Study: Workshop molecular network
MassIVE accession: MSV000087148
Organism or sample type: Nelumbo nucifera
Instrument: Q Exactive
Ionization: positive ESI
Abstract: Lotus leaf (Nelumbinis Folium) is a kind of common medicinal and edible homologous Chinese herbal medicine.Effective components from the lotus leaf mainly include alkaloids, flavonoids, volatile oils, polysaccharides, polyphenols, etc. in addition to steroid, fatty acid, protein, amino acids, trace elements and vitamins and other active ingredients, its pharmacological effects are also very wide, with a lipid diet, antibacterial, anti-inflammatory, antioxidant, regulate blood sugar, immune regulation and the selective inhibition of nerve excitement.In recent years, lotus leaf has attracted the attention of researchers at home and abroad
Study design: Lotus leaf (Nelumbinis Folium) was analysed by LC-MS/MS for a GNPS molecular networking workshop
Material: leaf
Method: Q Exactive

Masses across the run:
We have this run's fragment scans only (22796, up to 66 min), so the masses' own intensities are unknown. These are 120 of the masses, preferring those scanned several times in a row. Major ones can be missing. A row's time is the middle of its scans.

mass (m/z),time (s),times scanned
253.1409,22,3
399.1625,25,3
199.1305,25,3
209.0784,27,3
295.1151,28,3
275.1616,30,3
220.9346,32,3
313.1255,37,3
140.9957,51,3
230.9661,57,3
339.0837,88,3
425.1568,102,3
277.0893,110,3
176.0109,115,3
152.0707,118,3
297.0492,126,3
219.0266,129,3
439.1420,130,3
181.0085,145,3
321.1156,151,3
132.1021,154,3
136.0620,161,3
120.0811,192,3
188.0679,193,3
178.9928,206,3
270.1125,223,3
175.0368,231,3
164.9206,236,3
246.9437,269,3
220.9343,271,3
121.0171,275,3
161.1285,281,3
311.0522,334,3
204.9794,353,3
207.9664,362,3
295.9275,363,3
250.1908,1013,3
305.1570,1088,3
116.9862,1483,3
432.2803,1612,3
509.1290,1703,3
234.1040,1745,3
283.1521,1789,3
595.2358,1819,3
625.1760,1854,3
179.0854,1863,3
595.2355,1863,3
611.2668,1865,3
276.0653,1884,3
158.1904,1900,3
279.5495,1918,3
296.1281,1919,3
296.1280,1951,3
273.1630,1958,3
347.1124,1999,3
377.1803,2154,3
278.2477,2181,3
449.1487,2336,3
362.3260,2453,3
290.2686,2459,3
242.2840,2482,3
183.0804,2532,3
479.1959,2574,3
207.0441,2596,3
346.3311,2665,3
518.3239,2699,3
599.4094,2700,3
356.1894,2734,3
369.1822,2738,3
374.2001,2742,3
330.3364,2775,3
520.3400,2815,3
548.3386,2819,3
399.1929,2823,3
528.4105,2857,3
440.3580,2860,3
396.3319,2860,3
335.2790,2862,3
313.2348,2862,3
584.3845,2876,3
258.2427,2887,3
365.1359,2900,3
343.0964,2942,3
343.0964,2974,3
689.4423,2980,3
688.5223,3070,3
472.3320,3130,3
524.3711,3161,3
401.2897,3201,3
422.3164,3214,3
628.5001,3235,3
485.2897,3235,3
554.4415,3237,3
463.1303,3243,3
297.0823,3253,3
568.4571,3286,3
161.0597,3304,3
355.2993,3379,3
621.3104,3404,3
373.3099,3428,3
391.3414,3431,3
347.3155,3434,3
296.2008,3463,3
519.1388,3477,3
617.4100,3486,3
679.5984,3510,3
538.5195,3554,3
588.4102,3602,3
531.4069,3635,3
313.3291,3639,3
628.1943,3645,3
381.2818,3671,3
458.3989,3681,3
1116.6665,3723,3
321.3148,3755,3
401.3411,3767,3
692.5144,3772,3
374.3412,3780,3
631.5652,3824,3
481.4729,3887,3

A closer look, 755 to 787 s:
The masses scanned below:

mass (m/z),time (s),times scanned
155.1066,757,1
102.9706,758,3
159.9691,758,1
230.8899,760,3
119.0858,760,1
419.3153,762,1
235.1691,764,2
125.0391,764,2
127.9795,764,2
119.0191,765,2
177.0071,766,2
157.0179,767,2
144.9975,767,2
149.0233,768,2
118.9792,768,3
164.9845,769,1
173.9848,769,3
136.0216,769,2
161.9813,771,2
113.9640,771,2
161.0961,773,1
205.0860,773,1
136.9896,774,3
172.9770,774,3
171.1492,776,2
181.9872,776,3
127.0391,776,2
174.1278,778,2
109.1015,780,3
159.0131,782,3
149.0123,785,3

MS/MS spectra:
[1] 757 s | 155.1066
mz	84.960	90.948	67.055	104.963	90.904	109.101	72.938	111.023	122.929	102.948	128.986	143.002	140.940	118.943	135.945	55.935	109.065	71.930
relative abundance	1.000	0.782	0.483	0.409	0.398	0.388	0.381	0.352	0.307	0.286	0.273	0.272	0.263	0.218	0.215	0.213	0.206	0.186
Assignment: Likely formula C9H14O2 ([M+H]+, ion C9H15O2+). Much of the strong signal is not assigned to this ion.

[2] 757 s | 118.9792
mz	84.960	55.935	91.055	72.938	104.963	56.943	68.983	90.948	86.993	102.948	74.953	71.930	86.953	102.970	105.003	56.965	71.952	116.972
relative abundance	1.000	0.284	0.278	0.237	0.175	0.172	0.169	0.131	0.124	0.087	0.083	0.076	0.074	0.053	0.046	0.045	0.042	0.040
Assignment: Reads as inorganic or metal-containing ion. Estimated probability 0.80.

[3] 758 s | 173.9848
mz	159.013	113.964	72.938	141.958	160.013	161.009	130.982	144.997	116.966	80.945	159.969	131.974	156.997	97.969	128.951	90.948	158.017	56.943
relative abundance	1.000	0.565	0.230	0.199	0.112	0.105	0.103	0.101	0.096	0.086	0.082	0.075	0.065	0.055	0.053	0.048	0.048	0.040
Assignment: Reads as inorganic or metal-containing ion. Estimated probability 0.80.

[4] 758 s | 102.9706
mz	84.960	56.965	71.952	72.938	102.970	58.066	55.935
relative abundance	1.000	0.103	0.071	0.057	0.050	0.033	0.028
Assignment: Reads as inorganic or metal-containing ion. Estimated probability 0.80.

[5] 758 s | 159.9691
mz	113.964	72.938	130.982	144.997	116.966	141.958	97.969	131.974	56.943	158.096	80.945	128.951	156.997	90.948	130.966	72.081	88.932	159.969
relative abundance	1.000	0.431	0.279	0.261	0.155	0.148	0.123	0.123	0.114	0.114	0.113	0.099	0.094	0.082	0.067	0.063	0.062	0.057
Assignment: Reads as inorganic or metal-containing ion. Estimated probability 0.80.

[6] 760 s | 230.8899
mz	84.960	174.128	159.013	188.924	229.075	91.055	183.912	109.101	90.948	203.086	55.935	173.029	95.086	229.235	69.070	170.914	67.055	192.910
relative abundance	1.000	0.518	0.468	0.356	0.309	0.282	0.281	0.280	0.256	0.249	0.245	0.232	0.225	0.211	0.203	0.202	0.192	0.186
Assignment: No annotation.

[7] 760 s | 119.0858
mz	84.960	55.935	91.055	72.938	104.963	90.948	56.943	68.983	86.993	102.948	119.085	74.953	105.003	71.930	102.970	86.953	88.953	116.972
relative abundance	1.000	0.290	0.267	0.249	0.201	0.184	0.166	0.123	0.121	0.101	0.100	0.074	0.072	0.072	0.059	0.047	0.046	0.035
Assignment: Best ion formula, uncertain: C9H11+. Possibly formed in the source. Much of the strong signal is not assigned to this ion.

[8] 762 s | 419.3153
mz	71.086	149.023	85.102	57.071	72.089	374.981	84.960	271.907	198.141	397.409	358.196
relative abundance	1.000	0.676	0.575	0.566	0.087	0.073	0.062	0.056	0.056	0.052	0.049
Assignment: Likely formula C26H42O4 ([M+H]+, ion C26H43O4+). Estimated probability 0.96. Class: Benzene and substituted derivatives.
Peaks: 57.071: C4H9+ | 71.086: C5H11+ | 85.102: C6H13+ | 149.023: C8H5O3+

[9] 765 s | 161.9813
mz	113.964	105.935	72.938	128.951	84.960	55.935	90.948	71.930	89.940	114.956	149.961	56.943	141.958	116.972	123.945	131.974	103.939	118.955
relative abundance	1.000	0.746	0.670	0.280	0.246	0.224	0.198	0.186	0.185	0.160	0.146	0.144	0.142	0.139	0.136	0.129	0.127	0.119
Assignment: Reads as inorganic or metal-containing ion. Estimated probability 0.80.

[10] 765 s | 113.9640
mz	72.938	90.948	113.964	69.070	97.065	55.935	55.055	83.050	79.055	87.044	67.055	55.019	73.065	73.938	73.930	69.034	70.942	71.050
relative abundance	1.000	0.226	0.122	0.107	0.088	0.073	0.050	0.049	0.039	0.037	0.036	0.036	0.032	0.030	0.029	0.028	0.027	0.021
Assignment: Probably not a sample metabolite as such: iron adduct ion, FeC2H4NO+. Estimated probability 0.95.

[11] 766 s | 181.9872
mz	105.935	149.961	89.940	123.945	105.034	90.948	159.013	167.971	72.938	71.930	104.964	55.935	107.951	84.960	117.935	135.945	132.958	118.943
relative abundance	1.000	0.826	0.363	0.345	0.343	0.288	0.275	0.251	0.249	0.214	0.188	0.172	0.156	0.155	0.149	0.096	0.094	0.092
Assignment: Reads as inorganic or metal-containing ion. Estimated probability 0.80.

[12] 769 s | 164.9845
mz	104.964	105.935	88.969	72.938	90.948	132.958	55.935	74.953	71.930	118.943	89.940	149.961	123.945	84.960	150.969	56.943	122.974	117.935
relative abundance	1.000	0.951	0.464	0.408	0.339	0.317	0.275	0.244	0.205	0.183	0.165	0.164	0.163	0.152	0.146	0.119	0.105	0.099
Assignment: Reads as inorganic or metal-containing ion. Estimated probability 0.80.

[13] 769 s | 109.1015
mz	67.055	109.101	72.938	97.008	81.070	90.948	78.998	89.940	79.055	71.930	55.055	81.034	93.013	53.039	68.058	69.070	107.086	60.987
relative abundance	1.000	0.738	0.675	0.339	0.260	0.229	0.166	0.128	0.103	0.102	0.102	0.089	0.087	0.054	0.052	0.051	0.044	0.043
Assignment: Best ion formula, uncertain: C8H13+.

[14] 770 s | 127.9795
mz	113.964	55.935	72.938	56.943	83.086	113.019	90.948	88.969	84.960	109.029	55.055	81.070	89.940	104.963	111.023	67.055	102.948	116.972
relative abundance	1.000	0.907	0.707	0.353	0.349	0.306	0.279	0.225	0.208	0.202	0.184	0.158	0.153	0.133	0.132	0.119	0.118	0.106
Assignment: Probably not a sample metabolite as such: iron adduct ion, FeC3H6NO+. Estimated probability 0.97.

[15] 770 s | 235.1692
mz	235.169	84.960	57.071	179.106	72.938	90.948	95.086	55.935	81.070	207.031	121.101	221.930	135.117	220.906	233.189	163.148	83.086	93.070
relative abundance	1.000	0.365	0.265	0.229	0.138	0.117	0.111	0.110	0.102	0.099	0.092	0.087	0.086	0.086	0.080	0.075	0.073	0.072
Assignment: Composition C15H23O2+; not identified further.

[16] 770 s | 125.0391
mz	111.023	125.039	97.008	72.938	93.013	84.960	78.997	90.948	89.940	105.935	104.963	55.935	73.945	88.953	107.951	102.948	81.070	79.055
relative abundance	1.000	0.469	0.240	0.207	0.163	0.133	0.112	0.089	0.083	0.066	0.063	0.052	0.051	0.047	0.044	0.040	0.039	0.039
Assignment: Precursor loses C2H4 to 97.008, CH4O to 93.013, C2H6O to 78.997.

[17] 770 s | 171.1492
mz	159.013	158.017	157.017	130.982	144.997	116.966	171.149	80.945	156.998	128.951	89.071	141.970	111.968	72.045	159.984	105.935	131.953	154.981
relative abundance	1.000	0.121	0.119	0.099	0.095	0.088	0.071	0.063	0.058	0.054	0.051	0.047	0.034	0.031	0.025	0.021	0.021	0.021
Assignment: Best ion formula, uncertain: C9H19N2O+. The call may need more than this one scan. Much of the strong signal is not assigned to this ion.

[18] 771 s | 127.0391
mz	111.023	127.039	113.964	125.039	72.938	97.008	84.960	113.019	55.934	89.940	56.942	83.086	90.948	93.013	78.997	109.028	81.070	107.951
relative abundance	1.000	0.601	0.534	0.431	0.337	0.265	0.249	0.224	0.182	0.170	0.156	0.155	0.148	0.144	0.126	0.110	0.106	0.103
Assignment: Best ion formula, uncertain: C6H7O3+. The call may need more than this one scan. Much of the strong signal is not assigned to this ion.

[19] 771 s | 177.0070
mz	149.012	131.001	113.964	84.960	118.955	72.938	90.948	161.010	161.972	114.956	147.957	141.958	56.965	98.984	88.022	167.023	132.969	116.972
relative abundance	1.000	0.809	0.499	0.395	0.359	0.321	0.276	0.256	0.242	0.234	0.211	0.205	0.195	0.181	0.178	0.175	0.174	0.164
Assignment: Reads as inorganic or metal-containing ion. Estimated probability 0.65.

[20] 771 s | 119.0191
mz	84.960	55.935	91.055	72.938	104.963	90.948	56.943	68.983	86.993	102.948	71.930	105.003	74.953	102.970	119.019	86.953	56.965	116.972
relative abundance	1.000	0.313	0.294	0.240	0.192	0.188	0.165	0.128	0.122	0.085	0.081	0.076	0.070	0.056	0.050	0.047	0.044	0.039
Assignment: Reads as inorganic or metal-containing ion. Estimated probability 0.80.

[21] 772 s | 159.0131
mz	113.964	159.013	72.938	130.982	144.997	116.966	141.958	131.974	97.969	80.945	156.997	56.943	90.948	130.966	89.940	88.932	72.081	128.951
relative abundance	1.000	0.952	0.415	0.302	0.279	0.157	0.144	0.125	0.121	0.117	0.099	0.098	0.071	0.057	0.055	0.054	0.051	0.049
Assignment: Reads as inorganic or metal-containing ion. Estimated probability 0.80.

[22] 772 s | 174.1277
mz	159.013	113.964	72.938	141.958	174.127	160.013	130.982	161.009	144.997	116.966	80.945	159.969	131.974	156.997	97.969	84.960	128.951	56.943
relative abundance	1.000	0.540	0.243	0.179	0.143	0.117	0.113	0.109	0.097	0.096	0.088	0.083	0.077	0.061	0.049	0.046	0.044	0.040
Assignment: Best ion formula, uncertain: C12H16N+. The call may need more than this one scan. Much of the strong signal is not assigned to this ion.

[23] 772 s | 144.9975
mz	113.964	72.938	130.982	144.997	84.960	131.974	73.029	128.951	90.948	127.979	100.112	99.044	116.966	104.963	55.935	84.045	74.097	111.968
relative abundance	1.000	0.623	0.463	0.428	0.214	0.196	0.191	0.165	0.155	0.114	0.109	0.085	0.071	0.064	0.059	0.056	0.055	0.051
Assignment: Reads as inorganic or metal-containing ion. Estimated probability 0.80.

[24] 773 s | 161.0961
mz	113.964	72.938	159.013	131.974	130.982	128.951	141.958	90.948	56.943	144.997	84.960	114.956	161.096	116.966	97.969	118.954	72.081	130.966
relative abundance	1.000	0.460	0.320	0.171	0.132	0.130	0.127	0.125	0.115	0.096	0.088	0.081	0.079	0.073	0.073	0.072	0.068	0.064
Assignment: Best ion formula, uncertain: C11H13O+. Possibly formed in the source. Much of the strong signal is not assigned to this ion.

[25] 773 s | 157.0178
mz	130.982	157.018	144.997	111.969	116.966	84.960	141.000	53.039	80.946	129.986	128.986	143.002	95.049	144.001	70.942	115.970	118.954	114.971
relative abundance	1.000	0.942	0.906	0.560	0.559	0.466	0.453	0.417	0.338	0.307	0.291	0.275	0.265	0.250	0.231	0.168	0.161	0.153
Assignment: Reads as inorganic or metal-containing ion. Estimated probability 0.80.

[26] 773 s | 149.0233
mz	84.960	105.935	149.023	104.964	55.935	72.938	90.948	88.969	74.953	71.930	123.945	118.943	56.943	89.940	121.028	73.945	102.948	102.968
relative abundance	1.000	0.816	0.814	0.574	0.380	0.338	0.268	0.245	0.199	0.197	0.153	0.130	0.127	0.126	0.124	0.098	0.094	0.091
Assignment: Reads as inorganic or metal-containing ion. Estimated probability 0.80.

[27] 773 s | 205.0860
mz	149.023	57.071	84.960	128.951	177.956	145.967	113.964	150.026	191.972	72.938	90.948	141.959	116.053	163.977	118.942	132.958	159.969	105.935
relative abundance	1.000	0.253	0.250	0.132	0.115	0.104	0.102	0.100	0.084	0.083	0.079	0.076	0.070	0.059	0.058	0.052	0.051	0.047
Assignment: Best ion formula, uncertain: C12H13O3+. Estimated probability 0.78.
Peaks: 57.071: C4H9+ | 149.023: C8H5O3+ (loss of C4H8)
Structure candidates, most likely first: Monobutyl phthalate, CCCCOC(=O)c1ccccc1C(=O)O as [M+H-H2O]+ 0.15 | 5-tert-butyl-2-benzofuran-1,3-dione, CC(C)(C)c1ccc2c(c1)C(=O)OC2=O as [M+H]+ 0.05 | not listed 0.80

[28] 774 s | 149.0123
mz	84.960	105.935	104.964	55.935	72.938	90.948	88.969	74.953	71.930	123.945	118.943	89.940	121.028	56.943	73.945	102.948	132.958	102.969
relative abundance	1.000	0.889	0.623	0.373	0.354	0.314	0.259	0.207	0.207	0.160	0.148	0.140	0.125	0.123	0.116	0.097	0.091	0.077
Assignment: Reads as inorganic or metal-containing ion. Estimated probability 0.80.

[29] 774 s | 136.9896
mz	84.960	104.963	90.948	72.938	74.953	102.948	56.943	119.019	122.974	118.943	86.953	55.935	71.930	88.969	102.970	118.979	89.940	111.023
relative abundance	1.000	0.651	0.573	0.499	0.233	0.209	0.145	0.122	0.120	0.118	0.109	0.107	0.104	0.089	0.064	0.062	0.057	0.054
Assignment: Reads as inorganic or metal-containing ion. Estimated probability 0.80.

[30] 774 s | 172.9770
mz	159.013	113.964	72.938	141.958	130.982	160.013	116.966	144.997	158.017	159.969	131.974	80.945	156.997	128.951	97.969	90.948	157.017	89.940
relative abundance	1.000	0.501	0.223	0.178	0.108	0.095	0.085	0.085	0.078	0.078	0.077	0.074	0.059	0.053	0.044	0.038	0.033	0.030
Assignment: Reads as inorganic or metal-containing ion. Estimated probability 0.80.

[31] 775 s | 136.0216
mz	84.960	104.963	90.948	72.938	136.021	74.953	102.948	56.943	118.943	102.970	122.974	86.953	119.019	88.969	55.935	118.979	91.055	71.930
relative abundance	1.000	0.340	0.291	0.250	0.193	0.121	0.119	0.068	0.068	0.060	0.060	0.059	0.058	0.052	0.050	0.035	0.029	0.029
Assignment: Reads as inorganic or metal-containing ion. Estimated probability 0.80.

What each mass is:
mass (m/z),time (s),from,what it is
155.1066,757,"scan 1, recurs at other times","probably C9H14O2 [M+H]+ (the spectrum may be mixed) (perhaps background, or a peak's tail)"
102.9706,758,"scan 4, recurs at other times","probably an inorganic or metal-containing ion (perhaps background, or a peak's tail)"
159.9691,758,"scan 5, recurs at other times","probably an inorganic or metal-containing ion (perhaps background, or a peak's tail)"
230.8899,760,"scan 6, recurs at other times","no label (perhaps background, or a peak's tail)"
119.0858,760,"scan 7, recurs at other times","tentatively C9H11+ (the spectrum may be mixed) (perhaps background, or a peak's tail)"
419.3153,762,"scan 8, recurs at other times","probably C26H42O4 [M+H]+ (perhaps background, or a peak's tail)"
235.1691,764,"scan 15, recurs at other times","probably C15H23O2+ (perhaps background, or a peak's tail)"
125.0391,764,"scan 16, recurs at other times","no label (perhaps background, or a peak's tail)"
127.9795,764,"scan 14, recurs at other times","probably an iron adduct ion (perhaps background, or a peak's tail)"
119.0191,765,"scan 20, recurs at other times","probably an inorganic or metal-containing ion (perhaps background, or a peak's tail)"
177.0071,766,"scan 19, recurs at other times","probably an inorganic or metal-containing ion (perhaps background, or a peak's tail)"
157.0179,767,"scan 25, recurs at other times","probably an inorganic or metal-containing ion (perhaps background, or a peak's tail)"
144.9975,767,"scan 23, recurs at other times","probably an inorganic or metal-containing ion (perhaps background, or a peak's tail)"
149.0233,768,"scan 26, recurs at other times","probably an inorganic or metal-containing ion (perhaps background, or a peak's tail)"
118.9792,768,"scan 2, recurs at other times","probably an inorganic or metal-containing ion (perhaps background, or a peak's tail)"
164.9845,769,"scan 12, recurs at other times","probably an inorganic or metal-containing ion (perhaps background, or a peak's tail)"
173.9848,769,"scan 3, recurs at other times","probably an inorganic or metal-containing ion (perhaps background, or a peak's tail)"
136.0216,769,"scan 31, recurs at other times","probably an inorganic or metal-containing ion (perhaps background, or a peak's tail)"
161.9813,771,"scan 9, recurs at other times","probably an inorganic or metal-containing ion (perhaps background, or a peak's tail)"
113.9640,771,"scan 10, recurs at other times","probably an iron adduct ion (perhaps background, or a peak's tail)"
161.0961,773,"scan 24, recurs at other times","tentatively C11H13O+ (the spectrum may be mixed) (perhaps background, or a peak's tail)"
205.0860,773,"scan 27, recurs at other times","tentatively C12H13O3+ (perhaps background, or a peak's tail)"
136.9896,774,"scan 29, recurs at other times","probably an inorganic or metal-containing ion (perhaps background, or a peak's tail)"
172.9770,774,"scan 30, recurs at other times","probably an inorganic or metal-containing ion (perhaps background, or a peak's tail)"
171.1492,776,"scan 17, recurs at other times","tentatively C9H19N2O+ (the spectrum may be mixed) (perhaps background, or a peak's tail)"
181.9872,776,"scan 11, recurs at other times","probably an inorganic or metal-containing ion (perhaps background, or a peak's tail)"
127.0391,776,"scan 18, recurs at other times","tentatively C6H7O3+ (the spectrum may be mixed) (perhaps background, or a peak's tail)"
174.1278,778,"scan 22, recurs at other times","tentatively C12H16N+ (the spectrum may be mixed) (perhaps background, or a peak's tail)"
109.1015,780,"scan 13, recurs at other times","tentatively C8H13+ (perhaps background, or a peak's tail)"
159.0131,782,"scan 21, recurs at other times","probably an inorganic or metal-containing ion (perhaps background, or a peak's tail)"
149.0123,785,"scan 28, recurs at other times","probably an inorganic or metal-containing ion (perhaps background, or a peak's tail)"